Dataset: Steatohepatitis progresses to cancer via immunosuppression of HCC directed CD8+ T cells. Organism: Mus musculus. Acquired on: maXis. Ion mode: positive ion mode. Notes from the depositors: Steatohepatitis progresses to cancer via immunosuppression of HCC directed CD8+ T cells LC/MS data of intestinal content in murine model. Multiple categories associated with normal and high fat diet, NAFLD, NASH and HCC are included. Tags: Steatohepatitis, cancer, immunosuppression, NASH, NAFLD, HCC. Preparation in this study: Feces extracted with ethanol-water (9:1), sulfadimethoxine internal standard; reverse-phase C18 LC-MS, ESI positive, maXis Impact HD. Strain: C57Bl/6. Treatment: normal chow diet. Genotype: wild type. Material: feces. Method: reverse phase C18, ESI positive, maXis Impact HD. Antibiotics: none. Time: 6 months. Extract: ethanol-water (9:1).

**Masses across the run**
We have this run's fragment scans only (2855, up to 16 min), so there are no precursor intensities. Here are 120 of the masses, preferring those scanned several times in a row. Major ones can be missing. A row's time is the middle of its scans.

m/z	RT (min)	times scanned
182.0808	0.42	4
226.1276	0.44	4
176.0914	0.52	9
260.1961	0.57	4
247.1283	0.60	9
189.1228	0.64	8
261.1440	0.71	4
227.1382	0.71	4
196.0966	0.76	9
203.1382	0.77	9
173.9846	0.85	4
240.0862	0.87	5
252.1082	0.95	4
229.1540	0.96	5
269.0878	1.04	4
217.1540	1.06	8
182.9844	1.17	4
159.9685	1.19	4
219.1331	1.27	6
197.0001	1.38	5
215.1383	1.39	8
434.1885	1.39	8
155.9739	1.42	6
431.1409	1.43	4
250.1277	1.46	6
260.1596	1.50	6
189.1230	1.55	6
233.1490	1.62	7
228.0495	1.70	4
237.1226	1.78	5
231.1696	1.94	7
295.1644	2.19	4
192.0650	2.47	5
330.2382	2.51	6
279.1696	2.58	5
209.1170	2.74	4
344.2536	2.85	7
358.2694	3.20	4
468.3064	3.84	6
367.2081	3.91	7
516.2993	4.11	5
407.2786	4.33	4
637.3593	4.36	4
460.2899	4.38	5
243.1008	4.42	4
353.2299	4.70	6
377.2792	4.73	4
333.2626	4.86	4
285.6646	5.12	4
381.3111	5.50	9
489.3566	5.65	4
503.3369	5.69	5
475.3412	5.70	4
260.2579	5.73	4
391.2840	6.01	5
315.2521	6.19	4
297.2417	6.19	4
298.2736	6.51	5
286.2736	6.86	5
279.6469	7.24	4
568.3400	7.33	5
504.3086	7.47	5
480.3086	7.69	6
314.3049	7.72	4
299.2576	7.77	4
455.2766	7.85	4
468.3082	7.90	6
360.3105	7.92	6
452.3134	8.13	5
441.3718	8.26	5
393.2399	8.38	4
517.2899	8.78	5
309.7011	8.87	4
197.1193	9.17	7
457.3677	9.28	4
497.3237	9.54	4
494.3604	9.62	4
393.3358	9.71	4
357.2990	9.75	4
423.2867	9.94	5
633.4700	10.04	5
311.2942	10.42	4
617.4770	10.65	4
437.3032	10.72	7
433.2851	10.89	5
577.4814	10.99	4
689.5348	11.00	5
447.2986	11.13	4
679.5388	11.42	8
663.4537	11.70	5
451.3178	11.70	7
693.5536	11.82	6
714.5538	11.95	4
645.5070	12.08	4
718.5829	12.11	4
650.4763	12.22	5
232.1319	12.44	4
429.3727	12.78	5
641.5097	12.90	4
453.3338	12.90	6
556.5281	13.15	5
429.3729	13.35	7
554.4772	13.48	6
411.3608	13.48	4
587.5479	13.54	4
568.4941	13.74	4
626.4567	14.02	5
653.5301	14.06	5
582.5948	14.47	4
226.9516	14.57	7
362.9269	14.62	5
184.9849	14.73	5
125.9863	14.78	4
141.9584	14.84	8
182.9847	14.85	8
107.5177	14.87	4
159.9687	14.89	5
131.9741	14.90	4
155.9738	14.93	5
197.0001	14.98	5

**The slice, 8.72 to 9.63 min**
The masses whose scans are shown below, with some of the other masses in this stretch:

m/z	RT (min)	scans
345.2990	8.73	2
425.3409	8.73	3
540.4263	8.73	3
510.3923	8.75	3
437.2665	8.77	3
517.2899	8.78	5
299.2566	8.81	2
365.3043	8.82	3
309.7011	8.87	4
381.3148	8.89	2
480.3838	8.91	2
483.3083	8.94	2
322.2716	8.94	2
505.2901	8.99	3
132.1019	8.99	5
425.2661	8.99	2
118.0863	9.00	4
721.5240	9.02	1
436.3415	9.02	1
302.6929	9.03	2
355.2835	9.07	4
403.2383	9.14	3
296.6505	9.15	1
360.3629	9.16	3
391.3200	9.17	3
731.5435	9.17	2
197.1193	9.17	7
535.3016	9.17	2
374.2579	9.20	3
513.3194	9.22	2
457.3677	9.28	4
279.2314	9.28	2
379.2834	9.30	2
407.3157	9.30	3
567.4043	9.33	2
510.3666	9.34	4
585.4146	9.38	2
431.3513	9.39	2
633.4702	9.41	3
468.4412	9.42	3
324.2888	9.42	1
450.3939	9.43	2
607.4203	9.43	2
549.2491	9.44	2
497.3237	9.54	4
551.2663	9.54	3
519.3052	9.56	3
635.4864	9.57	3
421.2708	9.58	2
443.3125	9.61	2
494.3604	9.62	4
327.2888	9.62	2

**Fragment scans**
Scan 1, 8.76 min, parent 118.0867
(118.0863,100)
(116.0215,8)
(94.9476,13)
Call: Ion formula probably C5H12NO2+. A better scan would help confirm this.

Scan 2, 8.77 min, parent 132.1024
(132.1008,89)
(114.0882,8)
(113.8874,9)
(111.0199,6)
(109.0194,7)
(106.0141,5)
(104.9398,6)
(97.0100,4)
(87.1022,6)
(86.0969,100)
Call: Ion C6H14NO2+, likely [M+H]+ of C6H13NO2; structure open. Confidence 0.93. Likely class: Carboxylic acids and derivatives. A better scan would help confirm this.
Candidates for C6H13NO2 [M+H]+, with the chance of each: Leucine, CC(C)CC(N)C(=O)O, p=0.47; Isoleucine, CCC(C)C(N)C(=O)O, p=0.06; other, p=0.47
Assigned peaks: 86.0969 = C5H12N+; 132.1008 = precursor

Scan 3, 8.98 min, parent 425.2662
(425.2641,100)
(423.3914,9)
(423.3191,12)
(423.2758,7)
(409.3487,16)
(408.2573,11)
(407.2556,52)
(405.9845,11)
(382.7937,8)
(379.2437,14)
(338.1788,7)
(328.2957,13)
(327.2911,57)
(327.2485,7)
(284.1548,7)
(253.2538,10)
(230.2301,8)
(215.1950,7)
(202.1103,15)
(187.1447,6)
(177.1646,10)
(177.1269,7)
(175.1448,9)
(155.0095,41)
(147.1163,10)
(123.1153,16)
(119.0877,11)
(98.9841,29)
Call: Tentatively the lipid LPA 17:0 (C20H41O7P, [M+H]+).

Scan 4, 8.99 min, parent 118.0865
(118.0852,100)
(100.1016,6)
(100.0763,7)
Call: Ion formula probably C5H12NO2+. A better scan would help confirm this. Confidence 0.73.
Assigned peaks: 100.0763 = C5H10NO+; 118.0852 = precursor

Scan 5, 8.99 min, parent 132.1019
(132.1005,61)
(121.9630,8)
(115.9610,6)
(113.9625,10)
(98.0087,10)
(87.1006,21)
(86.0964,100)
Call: Tentatively Leucine, CC(C)CC(N)C(=O)O or a related isomer (C6H13NO2, [M+H]+). Confidence 0.61.
Assigned peaks: 86.0964 = C5H12N+; 132.1005 = precursor

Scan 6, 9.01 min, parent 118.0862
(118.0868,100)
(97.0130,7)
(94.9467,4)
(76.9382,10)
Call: Ion formula probably C5H12NO2+.

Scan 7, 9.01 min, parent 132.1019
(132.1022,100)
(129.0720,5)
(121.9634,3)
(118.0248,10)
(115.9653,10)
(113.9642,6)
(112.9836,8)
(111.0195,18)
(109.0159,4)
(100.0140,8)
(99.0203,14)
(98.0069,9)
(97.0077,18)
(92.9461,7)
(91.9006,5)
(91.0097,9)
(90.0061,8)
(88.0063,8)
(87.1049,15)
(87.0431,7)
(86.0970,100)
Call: Ion C6H14NO2+, likely [M+H]+ of C6H13NO2; structure open. Confidence 0.92. Likely class: Carboxylic acids and derivatives.
Candidates for C6H13NO2 [M+H]+, with the chance of each: Isoleucine, CCC(C)C(N)C(=O)O, p=0.04; Leucine, CC(C)CC(N)C(=O)O, p=0.03; butylaminomethyl formate, CCCCNCOC=O, p=0.03; other, p=0.90
Assigned peaks: 86.0970 = C5H12N+; 87.0431 = C4H7O2+; 132.1022 = precursor

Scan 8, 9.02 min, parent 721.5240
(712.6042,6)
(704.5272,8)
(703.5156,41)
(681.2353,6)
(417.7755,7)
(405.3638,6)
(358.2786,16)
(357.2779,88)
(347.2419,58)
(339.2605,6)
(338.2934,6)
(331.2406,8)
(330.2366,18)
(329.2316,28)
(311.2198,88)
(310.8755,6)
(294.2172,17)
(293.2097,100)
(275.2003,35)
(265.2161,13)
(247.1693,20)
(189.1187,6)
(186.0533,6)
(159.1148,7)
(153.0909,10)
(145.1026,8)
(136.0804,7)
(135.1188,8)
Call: Mass differences fit H2O to 703.5156.

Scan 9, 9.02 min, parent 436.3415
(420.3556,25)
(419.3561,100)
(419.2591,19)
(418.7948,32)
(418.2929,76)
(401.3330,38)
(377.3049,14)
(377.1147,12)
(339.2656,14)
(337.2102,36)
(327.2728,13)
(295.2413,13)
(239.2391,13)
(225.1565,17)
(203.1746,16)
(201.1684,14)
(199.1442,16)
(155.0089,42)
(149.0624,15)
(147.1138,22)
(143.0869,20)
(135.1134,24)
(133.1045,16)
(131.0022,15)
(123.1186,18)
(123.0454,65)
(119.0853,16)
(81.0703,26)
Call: Ion formula probably C26H46NO4+. Some main peaks are unassigned, so the spectrum may be mixed.

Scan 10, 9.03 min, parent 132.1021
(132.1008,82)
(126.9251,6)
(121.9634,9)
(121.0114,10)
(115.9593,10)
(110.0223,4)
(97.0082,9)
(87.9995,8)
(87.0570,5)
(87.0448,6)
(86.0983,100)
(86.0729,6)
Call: Ion formula probably C6H14NO2+.

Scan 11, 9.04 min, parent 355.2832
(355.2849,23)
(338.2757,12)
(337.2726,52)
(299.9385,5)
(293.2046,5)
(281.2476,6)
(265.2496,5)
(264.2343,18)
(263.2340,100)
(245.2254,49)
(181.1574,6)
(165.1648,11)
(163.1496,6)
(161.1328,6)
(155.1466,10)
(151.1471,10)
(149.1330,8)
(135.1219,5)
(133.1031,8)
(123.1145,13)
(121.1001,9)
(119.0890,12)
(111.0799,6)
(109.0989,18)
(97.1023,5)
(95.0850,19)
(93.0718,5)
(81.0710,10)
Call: Ion formula C21H39O4+; adduct and structure open. A better scan would help confirm this. Some main peaks are unassigned, so the spectrum may be mixed.

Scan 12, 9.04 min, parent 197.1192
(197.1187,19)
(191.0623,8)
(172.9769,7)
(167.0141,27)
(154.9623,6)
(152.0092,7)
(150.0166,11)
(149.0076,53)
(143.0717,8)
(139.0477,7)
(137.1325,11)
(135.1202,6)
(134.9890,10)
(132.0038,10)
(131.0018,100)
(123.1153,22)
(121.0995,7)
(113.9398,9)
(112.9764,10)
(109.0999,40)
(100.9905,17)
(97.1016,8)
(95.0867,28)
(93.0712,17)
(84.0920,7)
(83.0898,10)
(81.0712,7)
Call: Low-mass fragments fit 137.1325 C10H17+, 97.1016 C7H13+.

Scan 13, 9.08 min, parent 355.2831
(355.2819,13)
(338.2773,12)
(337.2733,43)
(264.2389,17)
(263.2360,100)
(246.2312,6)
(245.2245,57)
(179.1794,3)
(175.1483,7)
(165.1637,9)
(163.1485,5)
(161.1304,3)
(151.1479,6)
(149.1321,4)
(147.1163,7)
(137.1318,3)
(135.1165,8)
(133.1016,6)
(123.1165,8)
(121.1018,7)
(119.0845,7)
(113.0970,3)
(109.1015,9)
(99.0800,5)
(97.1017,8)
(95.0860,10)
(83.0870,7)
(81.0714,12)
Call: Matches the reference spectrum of MG 18:2: C21H38O4, ion [M+H]+. The chain is known only by its carbons and double bonds. Class: monoacylglycerol.
Assigned peaks: 95.0860 = C7H11+; 97.1017 = C7H13+; 99.0800 = C6H11O+; 109.1015 = C8H13+; 113.0970 = C7H13O+; 119.0845 = C9H11+; 121.1018 = C9H13+; 123.1165 = C9H15+; 133.1016 = C10H13+; 135.1165 = C10H15+; 137.1318 = C10H17+; 147.1163 = C11H15+; 149.1321 = C11H17+; 151.1479 = C11H19+; 163.1485 = C12H19+; 165.1637 = C12H21+; 175.1483 = C13H19+; 179.1794 = C13H23+; 263.2360 = C18H31O+; 337.2733 = C21H37O3+; 355.2819 = precursor

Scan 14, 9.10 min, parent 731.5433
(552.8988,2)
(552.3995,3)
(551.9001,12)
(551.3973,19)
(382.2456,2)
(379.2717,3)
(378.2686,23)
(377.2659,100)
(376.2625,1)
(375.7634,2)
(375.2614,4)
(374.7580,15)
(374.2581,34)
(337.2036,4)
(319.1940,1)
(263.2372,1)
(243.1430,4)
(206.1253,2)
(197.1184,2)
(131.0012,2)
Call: Ion formula C42H76NaO8+; adduct and structure open. Confidence 0.99.
Assigned peaks: 377.2659 = C21H38NaO4+; 551.3973 = C32H55O7+

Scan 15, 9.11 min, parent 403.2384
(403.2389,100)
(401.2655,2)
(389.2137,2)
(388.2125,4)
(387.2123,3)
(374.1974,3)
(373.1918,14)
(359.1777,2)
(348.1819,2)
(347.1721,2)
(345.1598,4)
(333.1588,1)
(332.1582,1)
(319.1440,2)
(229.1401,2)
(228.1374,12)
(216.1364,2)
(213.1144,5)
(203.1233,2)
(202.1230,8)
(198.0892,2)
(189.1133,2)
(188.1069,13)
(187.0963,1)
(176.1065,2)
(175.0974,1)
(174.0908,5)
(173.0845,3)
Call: Ion formula probably C26H31N2O2+. A better scan would help confirm this. Confidence 0.67.
Assigned peaks: 174.0908 = C11H12NO+; 176.1065 = C11H14NO+; 188.1069 = C12H14NO+; 202.1230 = C13H16NO+; 213.1144 = C14H15NO+•; 228.1374 = C15H18NO+; 319.1440 = C20H19N2O2+; 333.1588 = C21H21N2O2+; 345.1598 = C22H21N2O2+; 348.1819 = C22H24N2O2+•; 373.1918 = C24H25N2O2+; 388.2125 = C25H28N2O2+•; 403.2389 = precursor

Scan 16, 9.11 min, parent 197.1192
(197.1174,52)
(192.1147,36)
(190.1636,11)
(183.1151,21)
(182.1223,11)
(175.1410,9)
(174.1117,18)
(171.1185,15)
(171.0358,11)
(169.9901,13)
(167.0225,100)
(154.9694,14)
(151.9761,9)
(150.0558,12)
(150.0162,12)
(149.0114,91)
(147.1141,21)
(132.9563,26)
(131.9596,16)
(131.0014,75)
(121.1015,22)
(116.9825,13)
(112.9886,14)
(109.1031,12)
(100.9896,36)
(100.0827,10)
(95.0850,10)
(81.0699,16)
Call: Low-mass fragments fit 121.1015 C9H13+, 81.0699 C6H9+.

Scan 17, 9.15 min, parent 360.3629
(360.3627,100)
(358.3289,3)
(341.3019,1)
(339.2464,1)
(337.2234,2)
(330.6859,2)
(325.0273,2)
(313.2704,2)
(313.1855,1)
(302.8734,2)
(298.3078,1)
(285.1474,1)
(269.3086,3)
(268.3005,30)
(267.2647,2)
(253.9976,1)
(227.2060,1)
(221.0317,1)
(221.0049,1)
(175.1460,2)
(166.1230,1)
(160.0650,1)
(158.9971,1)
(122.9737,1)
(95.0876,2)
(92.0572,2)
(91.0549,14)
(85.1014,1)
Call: Tentatively Cetalkonium, CCCCCCCCCCCCCCCC[N+](C)(C)Cc1ccccc1 or a related isomer (C25H46N, [M]+). Confidence 0.58. Likely class: Benzene and substituted derivatives.
Assigned peaks: 85.1014 = C6H13+; 91.0549 = C7H7+; 268.3005 = C18H38N+; 360.3627 = precursor

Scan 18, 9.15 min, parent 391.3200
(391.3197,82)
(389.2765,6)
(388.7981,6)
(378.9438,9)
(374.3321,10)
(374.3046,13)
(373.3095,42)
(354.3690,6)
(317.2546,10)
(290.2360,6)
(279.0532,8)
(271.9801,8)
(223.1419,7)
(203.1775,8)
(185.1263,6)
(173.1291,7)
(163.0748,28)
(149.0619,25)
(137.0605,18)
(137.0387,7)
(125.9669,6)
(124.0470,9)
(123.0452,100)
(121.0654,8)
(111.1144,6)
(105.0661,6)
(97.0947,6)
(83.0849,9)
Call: Ion formula probably C25H43O3+.

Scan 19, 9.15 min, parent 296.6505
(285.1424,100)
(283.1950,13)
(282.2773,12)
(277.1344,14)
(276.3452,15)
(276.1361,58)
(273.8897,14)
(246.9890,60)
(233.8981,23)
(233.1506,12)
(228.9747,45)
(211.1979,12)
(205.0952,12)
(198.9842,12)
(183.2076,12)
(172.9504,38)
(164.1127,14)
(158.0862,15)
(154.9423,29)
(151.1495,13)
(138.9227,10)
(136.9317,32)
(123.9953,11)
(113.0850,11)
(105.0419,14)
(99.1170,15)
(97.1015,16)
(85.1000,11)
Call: No confident match or formula.

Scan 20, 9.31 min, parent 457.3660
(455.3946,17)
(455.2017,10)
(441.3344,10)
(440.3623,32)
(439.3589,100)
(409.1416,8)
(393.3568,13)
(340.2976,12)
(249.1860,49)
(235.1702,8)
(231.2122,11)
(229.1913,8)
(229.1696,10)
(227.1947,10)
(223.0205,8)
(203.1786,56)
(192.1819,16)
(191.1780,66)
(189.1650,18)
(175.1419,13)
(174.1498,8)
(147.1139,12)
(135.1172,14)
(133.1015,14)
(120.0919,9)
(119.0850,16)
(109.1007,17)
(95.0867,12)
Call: Ion formula C30H49O3+; adduct and structure open. Confidence 1.00. Likely class: Prenol lipids.
Candidates for C30H48O3 [M+H]+, with the chance of each: Katonic acid, CC1(C(=O)O)CCC2(C)CCC3(C)C(=CCC4C5(C)CCC(O)C(C)(C)C5CCC43C)C2C1, p=0.07; 28-oxoallobetulin, CC1(C)CCC23CCC4(C)C(CCC5C6(C)CCC(O)C(C)(C)C6CCC54C)C2C1OC3=O, p=0.06; Oleanolic acid, CC1(C)CCC2(C(=O)O)CCC3(C)C(=CCC4C5(C)CCC(O)C(C)(C)C5CCC43C)C2C1, p=0.05; other, p=0.82
Assigned peaks: 109.1007 = C8H13+; 119.0850 = C9H11+; 133.1015 = C10H13+; 135.1172 = C10H15+; 203.1786 = C15H23+; 235.1702 = C15H23O2+; 249.1860 = C16H25O2+; 439.3589 = C30H47O2+; 441.3344 = C29H45O3+

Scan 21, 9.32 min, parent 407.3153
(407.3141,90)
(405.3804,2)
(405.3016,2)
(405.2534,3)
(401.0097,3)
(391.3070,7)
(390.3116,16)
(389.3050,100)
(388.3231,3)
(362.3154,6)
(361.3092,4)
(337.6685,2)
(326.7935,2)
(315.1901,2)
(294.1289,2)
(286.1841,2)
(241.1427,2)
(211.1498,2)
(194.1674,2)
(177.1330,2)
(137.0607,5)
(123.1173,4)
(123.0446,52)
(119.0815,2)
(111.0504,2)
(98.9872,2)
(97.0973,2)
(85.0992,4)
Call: Ion C25H43O4+, likely [M+H]+ of C25H42O4; structure open. Confidence 0.95.
Candidates for C25H42O4 [M+H]+, with the chance of each: O=C(O)CCCCCCCCCCCCCCCCCCc1cc(O)cc(O)c1 (in silico), p=0.10; other, p=0.90
Assigned peaks: 123.0446 = C7H7O2+; 361.3092 = C24H41O2+; 389.3050 = C25H41O3+; 390.3116 = C25H42O3+•; 407.3141 = precursor

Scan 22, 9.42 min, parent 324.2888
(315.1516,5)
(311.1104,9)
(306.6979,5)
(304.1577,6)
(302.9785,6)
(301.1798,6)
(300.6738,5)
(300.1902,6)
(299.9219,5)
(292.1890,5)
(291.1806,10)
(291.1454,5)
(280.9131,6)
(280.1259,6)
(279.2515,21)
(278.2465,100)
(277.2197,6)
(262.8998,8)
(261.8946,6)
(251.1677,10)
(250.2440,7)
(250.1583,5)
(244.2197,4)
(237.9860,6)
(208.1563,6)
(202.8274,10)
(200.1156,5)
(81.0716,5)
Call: Ion formula C20H38NO2+; adduct and structure open. Confidence 0.92.
Assigned peaks: 278.2465 = C18H32NO+

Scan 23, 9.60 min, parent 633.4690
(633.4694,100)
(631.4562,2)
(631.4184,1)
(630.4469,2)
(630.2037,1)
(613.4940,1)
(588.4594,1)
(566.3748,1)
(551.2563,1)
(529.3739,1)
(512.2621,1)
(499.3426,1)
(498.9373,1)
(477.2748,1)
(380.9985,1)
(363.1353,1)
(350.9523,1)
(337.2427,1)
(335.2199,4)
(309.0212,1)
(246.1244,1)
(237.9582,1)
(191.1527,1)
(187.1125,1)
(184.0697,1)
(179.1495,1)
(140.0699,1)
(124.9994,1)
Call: Ion formula probably C36H66NaO7+. A better scan would help confirm this.

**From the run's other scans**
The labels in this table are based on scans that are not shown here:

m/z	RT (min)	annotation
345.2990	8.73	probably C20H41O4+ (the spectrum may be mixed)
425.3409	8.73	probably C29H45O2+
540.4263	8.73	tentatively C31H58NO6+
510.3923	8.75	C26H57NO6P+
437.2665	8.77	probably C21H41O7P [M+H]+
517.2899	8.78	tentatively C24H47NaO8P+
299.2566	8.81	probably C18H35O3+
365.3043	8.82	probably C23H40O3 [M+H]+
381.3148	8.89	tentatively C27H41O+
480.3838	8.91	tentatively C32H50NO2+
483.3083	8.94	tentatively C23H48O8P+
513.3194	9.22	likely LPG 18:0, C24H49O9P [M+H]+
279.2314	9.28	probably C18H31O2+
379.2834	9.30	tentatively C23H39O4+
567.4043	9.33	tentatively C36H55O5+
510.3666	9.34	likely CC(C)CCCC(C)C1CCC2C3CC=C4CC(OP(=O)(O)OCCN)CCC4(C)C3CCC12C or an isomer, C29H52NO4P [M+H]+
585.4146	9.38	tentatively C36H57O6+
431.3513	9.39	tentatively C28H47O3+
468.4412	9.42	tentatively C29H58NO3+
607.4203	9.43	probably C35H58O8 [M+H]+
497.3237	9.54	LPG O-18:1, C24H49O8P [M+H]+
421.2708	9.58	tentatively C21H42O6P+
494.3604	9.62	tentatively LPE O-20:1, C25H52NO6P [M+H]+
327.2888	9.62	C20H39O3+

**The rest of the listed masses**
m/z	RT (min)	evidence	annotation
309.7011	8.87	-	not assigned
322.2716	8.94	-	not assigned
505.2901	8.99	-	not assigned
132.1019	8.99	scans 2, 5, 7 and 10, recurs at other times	tentatively Leucine or an isomer, C6H13NO2 [M+H]+ (perhaps background, or a peak's tail)
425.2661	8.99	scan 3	tentatively LPA 17:0, C20H41O7P [M+H]+, often an added standard
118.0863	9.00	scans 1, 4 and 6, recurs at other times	tentatively C5H12NO2+ (perhaps background, or a peak's tail)
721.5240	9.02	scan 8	not assigned
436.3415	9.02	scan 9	tentatively C26H46NO4+ (the spectrum may be mixed)
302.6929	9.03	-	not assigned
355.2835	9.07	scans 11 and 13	putatively MG 18:2, C21H38O4 [M+H]+
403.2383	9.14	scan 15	tentatively C26H31N2O2+
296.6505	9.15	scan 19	not assigned
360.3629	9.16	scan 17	tentatively Cetalkonium or an isomer, C25H46N [M]+, usually a lab contaminant
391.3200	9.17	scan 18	tentatively C25H43O3+
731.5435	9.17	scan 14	C42H76NaO8+
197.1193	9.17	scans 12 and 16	not assigned
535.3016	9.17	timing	probably [M+Na]+ of the molecule that gives 513.3194 (likely LPG 18:0)
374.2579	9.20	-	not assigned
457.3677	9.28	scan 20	C30H49O3+
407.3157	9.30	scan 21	probably C25H42O4 [M+H]+
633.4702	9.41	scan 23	tentatively C36H66NaO7+
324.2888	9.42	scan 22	C20H38NO2+
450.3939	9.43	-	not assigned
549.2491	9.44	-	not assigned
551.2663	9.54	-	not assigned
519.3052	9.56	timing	probably [M+Na]+ of the molecule that gives 497.3237 (LPG O-18:1)
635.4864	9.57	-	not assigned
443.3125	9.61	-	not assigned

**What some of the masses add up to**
- At 9.22 min, 2 masses probably come from one molecule, likely LPG 18:0 (C24H49O9P): 513.3194 [M+H]+ and 535.3016 [M+Na]+.
- At 9.54 min, 2 masses probably come from one molecule, LPG O-18:1 (C24H49O8P): 497.3237 [M+H]+ and 519.3052 [M+Na]+.